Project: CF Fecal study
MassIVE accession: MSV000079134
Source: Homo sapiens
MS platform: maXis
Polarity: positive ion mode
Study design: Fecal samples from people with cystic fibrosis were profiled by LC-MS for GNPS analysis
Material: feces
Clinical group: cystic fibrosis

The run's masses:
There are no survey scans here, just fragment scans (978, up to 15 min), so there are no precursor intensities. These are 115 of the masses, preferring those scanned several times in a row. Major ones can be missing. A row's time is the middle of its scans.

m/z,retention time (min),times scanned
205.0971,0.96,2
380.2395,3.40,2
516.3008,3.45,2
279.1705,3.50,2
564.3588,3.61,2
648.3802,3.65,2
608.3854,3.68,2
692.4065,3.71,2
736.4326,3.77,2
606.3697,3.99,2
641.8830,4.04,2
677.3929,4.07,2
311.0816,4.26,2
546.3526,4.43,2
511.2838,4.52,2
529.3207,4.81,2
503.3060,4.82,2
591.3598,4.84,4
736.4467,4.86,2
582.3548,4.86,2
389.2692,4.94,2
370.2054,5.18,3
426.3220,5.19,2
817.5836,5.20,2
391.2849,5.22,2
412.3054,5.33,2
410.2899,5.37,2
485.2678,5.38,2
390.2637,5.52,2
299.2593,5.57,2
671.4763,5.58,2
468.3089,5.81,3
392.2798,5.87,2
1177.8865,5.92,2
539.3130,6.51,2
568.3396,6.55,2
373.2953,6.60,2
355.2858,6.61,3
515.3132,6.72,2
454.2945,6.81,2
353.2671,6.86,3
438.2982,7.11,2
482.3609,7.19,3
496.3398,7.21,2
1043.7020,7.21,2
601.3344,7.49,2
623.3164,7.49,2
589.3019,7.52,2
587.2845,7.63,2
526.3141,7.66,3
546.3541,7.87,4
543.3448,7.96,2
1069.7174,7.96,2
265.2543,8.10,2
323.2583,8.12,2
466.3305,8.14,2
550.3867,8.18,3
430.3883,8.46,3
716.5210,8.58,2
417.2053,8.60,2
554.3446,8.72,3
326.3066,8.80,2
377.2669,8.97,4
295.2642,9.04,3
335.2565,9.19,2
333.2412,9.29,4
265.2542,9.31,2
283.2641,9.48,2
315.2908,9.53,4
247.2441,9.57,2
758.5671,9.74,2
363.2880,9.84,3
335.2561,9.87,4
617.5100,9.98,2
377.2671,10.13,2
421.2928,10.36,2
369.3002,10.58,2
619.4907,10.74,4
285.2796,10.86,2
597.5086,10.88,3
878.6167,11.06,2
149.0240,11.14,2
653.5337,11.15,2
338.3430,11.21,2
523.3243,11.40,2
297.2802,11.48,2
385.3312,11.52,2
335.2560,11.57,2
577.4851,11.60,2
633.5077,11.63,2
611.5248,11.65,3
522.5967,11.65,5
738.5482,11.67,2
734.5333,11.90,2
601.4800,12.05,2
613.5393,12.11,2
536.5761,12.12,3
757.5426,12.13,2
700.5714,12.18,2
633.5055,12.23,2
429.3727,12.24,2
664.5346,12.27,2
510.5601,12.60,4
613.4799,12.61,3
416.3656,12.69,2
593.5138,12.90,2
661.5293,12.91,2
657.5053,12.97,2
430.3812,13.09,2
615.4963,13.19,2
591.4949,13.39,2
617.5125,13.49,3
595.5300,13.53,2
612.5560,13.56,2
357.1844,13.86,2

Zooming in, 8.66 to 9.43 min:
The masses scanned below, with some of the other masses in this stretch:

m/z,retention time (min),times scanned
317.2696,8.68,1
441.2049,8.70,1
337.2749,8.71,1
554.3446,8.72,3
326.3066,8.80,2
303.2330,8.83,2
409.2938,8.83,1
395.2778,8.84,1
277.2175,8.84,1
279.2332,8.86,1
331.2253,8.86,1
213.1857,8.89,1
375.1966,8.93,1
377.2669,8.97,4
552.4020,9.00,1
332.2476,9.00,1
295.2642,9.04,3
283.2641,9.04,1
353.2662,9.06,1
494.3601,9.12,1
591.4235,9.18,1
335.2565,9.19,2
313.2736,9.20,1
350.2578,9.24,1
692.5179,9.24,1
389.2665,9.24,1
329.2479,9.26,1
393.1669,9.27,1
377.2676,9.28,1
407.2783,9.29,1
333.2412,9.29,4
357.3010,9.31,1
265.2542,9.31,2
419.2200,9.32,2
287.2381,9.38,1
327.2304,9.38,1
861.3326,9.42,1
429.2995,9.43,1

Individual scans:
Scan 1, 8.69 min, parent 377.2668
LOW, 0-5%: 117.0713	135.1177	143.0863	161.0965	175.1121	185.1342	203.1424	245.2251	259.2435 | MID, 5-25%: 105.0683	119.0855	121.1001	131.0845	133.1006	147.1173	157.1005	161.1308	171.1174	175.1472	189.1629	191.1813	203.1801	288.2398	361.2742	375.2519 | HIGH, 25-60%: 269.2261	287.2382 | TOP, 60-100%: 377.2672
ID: Probably MG 18:2, C21H38O4, as [M+Na]+. Another ion of the same compound would help confirm this.
Peak formulas, by exact mass:
- 117.0713: C9H9+
- 119.0855: C9H11+
- 133.1006: C10H13+
- 135.1177: C10H15+
- 143.0863: C11H11+
- 147.1173: C11H15+
- 161.0965: C11H13O+
- 171.1174: C13H15+
- 175.1121: C12H15O+
- 185.1342: C14H17+
- 191.1813: C14H23+
- 203.1801: C15H23+
- 259.2435: C19H31+
- 287.2382: C20H31O+
- 377.2672: precursor

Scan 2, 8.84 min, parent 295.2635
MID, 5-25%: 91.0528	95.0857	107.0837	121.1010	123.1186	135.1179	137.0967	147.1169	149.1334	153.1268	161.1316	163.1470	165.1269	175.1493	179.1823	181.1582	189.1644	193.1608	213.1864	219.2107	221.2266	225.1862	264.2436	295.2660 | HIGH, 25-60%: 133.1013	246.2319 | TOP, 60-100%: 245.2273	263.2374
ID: C19H35O2+; most likely C19H34O2 as [M+H]+. No structure assigned. Class: Fatty Acyls.
Peak formulas, by exact mass:
- 95.0857: C7H11+
- 121.1010: C9H13+
- 133.1013: C10H13+
- 135.1179: C10H15+
- 137.0967: C9H13O+
- 147.1169: C11H15+
- 149.1334: C11H17+
- 153.1268: C10H17O+
- 161.1316: C12H17+
- 163.1470: C12H19+
- 165.1269: C11H17O+
- 181.1582: C12H21O+
- 193.1608: C13H21O+
- 213.1864: C13H25O2+ loss of C6H10
- 219.2107: C16H27+ loss of C3H8O2
- 221.2266: C16H29+ loss of C3H6O2
- 225.1862: C14H25O2+ loss of C5H10
- 245.2273: C18H29+
- 263.2374: C18H31O+ loss of CH4O
- 295.2660: precursor

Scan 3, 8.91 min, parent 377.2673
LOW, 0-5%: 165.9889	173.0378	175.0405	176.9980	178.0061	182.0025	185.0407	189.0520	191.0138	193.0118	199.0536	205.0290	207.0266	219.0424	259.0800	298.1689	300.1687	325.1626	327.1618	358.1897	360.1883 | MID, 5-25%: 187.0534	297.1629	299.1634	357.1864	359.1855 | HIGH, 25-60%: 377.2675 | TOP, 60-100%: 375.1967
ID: Ion formula probably C21H38NaO4+. Another ion of the same compound would help confirm this. Some main peaks are unassigned, so the spectrum may be mixed.

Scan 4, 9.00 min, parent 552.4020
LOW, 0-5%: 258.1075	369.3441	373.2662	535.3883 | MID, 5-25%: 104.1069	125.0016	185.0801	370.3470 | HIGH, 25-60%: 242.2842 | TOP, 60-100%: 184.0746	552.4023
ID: Level 3: LPC 20:0 | C28H58NO7P | [M+H]+.
Peak formulas, by exact mass:
- 104.1069: C5H14NO+
- 242.2842: C16H36N+
- 370.3470: C26H44N+
- 552.4023: precursor

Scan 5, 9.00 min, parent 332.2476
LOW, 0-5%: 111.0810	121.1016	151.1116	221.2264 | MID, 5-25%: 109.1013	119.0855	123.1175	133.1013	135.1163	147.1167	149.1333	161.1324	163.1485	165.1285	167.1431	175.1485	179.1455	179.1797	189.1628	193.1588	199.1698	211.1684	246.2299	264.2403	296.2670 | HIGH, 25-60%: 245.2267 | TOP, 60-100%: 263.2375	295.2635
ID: Fragments with one fitting formula: 123.1175 C9H15+, 109.1013 C8H13+. Formula: undetermined. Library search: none.

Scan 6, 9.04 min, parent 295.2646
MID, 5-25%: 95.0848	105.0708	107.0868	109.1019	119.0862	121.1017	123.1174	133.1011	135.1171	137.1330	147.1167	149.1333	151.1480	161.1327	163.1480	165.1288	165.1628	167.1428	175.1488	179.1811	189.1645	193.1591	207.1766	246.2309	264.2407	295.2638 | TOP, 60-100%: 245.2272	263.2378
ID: Composition C19H35O2+; not identified further. Class: Fatty Acyls.
Peak formulas, by exact mass:
- 95.0848: C7H11+
- 105.0708: C8H9+
- 107.0868: C8H11+
- 109.1019: C8H13+
- 119.0862: C9H11+
- 121.1017: C9H13+
- 123.1174: C9H15+
- 133.1011: C10H13+
- 135.1171: C10H15+
- 137.1330: C10H17+
- 147.1167: C11H15+
- 149.1333: C11H17+
- 151.1480: C11H19+
- 161.1327: C12H17+
- 163.1480: C12H19+
- 165.1288: C11H17O+
- 165.1628: C12H21+
- 167.1428: C11H19O+
- 179.1811: C13H23+
- 193.1591: C13H21O+
- 207.1766: C14H23O+ loss of C5H12O
- 245.2272: C18H29+
- 263.2378: C18H31O+ loss of CH4O
- 295.2638: precursor

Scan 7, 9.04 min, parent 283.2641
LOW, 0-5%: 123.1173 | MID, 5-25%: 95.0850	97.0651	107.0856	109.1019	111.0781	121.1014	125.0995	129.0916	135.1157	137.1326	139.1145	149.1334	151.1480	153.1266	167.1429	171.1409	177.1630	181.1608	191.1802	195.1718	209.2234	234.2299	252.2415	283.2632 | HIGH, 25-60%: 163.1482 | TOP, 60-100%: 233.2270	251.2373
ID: Tentatively the lipid FA 17:1 methyl ester (C18H34O2, [M+H]+).
Peak formulas, by exact mass:
- 95.0850: C7H11+
- 97.0651: C6H9O+
- 107.0856: C8H11+
- 109.1019: C8H13+
- 121.1014: C9H13+
- 123.1173: C9H15+
- 129.0916: C7H13O2+
- 135.1157: C10H15+
- 137.1326: C10H17+
- 149.1334: C11H17+
- 151.1480: C11H19+
- 153.1266: C10H17O+
- 167.1429: C11H19O+
- 233.2270: C17H29+
- 251.2373: C17H31O+ loss of CH4O
- 283.2632: precursor

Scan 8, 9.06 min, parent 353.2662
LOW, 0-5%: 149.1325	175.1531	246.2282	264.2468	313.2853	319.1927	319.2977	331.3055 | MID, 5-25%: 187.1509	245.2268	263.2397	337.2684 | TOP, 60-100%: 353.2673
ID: Ion formula probably C19H38NaO4+. Another ion of the same compound would help confirm this.

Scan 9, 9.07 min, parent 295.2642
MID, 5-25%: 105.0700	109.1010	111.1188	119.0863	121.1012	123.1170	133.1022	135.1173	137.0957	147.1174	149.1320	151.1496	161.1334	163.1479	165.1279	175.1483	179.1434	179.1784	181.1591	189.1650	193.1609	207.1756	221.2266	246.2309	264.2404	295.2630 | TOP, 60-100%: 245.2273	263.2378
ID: Composition C19H35O2+; not identified further. Class: Fatty Acyls.
Peak formulas, by exact mass:
- 105.0700: C8H9+
- 109.1010: C8H13+
- 119.0863: C9H11+
- 121.1012: C9H13+
- 123.1170: C9H15+
- 133.1022: C10H13+
- 135.1173: C10H15+
- 137.0957: C9H13O+
- 147.1174: C11H15+
- 149.1320: C11H17+
- 151.1496: C11H19+
- 161.1334: C12H17+
- 163.1479: C12H19+
- 165.1279: C11H17O+
- 179.1434: C12H19O+
- 179.1784: C13H23+
- 181.1591: C12H21O+
- 207.1756: C14H23O+ loss of C5H12O
- 221.2266: C16H29+ loss of C3H6O2
- 245.2273: C18H29+
- 263.2378: C18H31O+ loss of CH4O
- 295.2630: precursor

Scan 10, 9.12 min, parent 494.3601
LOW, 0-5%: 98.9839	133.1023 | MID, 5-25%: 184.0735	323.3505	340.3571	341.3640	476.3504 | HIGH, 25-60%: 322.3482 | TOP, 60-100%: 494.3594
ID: [M+H]+ of LPE O-20:1, C25H52NO6P.
Peak formulas, by exact mass:
- 98.9839: H4O4P+
- 133.1023: C10H13+
- 184.0735: C5H15NO4P+
- 322.3482: C22H44N+
- 340.3571: C22H46NO+
- 476.3504: C25H51NO5P+ loss of H2O
- 494.3594: precursor

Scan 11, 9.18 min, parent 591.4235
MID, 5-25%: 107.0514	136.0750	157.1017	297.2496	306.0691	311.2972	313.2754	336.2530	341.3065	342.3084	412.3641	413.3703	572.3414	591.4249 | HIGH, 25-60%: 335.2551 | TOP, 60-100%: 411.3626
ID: Losses from the precursor: C6H12O6 to 411.3626. Fragments with one fitting formula: 157.1017 C12H13+. Formula: undetermined. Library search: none.

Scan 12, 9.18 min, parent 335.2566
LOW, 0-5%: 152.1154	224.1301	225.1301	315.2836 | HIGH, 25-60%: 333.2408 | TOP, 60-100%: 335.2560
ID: Ion formula probably C19H36NaO3+. Another ion of the same compound would help confirm this.

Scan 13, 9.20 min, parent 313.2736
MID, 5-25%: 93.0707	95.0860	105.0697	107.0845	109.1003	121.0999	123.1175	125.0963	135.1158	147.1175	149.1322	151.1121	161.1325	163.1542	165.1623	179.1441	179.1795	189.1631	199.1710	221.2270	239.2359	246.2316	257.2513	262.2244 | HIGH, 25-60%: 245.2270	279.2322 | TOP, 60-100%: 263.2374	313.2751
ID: Composition C19H37O3+; not identified further.
Peak formulas, by exact mass:
- 93.0707: C7H9+
- 95.0860: C7H11+
- 105.0697: C8H9+
- 107.0845: C8H11+
- 109.1003: C8H13+
- 123.1175: C9H15+
- 125.0963: C8H13O+
- 135.1158: C10H15+
- 147.1175: C11H15+
- 149.1322: C11H17+
- 151.1121: C10H15O+
- 161.1325: C12H17+
- 179.1795: C13H23+
- 199.1710: C12H23O2+
- 221.2270: C16H29+ loss of C3H8O3
- 239.2359: C16H31O+ loss of C3H6O2
- 245.2270: C18H29+
- 263.2374: C18H31O+
- 279.2322: C18H31O2+
- 313.2751: precursor

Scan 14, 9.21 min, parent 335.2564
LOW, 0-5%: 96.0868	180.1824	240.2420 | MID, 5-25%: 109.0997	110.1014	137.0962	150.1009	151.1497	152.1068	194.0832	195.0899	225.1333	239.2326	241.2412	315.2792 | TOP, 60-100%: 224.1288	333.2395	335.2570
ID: Ion formula probably C19H36NaO3+. A better scan would help confirm this.

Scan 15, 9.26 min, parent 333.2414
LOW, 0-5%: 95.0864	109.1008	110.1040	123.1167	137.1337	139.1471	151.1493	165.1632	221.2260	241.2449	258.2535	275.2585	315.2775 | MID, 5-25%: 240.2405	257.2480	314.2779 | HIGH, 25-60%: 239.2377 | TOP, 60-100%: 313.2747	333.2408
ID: Composition C19H34NaO3+; not identified further. Another ion of the same compound would help confirm this.

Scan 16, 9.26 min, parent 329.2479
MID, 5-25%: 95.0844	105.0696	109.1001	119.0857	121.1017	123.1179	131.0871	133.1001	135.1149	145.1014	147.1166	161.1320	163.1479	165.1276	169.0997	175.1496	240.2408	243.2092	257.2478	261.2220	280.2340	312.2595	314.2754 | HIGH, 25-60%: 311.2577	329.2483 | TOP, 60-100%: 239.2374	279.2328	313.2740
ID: Ion formula probably C22H33O2+.

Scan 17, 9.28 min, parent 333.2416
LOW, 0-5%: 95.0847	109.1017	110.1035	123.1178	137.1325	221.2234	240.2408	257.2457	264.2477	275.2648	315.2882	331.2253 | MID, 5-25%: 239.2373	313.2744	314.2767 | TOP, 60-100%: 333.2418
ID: Composition C19H34NaO3+; not identified further. Another ion of the same compound would help confirm this.

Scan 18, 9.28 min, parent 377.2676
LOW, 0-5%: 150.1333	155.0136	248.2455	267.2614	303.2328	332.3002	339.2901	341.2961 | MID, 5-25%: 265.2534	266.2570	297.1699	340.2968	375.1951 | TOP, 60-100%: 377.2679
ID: Ion formula probably C21H38NaO4+. A better scan would help confirm this.

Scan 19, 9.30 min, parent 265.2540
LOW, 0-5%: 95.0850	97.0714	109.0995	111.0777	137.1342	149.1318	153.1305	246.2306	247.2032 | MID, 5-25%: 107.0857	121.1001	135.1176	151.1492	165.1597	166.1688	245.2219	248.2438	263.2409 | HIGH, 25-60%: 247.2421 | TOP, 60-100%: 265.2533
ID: Composition C18H33O+; not identified further.
Peak formulas, by exact mass:
- 95.0850: C7H11+
- 107.0857: C8H11+
- 121.1001: C9H13+
- 135.1176: C10H15+
- 149.1318: C11H17+
- 151.1492: C11H19+
- 247.2421: C18H31+ loss of H2O
- 265.2533: precursor

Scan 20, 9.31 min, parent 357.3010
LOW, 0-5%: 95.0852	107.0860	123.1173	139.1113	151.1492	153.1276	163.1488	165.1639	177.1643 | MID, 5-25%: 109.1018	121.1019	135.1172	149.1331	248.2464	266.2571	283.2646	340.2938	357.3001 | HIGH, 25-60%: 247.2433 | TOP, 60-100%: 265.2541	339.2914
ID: [M+H]+ of MG 18:1, C21H40O4; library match, given at the level the spectrum supports. The chain is known only by its carbons and double bonds.
Peak formulas, by exact mass:
- 95.0852: C7H11+
- 107.0860: C8H11+
- 109.1018: C8H13+
- 121.1019: C9H13+
- 123.1173: C9H15+
- 135.1172: C10H15+
- 139.1113: C9H15O+
- 149.1331: C11H17+
- 151.1492: C11H19+
- 153.1276: C10H17O+
- 163.1488: C12H19+
- 165.1639: C12H21+
- 177.1643: C13H21+
- 247.2433: C18H31+
- 265.2541: C18H33O+ loss of C3H8O3
- 283.2646: C18H35O2+ loss of C3H6O2
- 339.2914: C21H39O3+ loss of H2O
- 357.3001: precursor

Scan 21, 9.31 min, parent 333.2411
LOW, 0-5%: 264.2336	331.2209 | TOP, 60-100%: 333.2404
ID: Ion formula probably C19H34NaO3+. Another ion of the same compound would help confirm this.

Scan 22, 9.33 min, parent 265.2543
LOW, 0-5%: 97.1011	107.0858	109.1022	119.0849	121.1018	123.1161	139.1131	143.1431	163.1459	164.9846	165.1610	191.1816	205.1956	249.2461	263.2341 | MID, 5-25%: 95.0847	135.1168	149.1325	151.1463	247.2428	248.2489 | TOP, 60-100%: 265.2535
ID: Composition C18H33O+; not identified further.
Peak formulas, by exact mass:
- 95.0847: C7H11+
- 97.1011: C7H13+
- 107.0858: C8H11+
- 109.1022: C8H13+
- 119.0849: C9H11+
- 121.1018: C9H13+
- 123.1161: C9H15+
- 135.1168: C10H15+
- 139.1131: C9H15O+
- 143.1431: C9H19O+
- 149.1325: C11H17+
- 205.1956: C15H25+ loss of C3H8O
- 247.2428: C18H31+ loss of H2O
- 265.2535: precursor

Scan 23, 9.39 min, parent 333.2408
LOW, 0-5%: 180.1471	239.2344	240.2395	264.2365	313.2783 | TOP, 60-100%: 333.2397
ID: Composition C19H34NaO3+; not identified further. Another ion of the same compound would help confirm this.

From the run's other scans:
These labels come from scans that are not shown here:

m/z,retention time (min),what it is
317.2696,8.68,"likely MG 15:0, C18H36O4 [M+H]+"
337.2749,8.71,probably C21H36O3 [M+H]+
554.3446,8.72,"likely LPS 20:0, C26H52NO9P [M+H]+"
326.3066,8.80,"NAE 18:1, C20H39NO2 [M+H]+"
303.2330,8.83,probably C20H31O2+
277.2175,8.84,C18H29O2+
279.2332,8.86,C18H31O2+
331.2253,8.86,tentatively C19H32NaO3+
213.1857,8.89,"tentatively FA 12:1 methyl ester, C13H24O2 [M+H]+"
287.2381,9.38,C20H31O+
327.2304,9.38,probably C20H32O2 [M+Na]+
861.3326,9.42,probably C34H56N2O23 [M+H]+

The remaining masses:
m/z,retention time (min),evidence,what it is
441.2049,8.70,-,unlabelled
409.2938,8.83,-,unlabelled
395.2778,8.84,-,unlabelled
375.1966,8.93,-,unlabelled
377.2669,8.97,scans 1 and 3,"likely MG 18:2, C21H38O4 [M+Na]+"
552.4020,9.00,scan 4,"LPC 20:0, C28H58NO7P [M+H]+"
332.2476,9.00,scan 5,unlabelled
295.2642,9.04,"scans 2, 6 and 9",probably C19H34O2 [M+H]+
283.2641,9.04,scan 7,"tentatively FA 17:1 methyl ester, C18H34O2 [M+H]+"
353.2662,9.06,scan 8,tentatively C19H38NaO4+
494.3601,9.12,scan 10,"LPE O-20:1, C25H52NO6P [M+H]+"
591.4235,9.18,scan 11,unlabelled
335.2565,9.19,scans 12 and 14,tentatively C19H36NaO3+
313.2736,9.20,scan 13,C19H37O3+
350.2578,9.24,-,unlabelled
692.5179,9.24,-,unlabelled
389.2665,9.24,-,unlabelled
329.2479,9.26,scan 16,tentatively C22H33O2+
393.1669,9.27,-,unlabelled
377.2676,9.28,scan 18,tentatively C21H38NaO4+
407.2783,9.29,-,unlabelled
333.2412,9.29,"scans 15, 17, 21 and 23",probably C19H34NaO3+
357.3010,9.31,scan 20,"putatively MG 18:1, C21H40O4 [M+H]+"
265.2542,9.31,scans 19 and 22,C18H33O+
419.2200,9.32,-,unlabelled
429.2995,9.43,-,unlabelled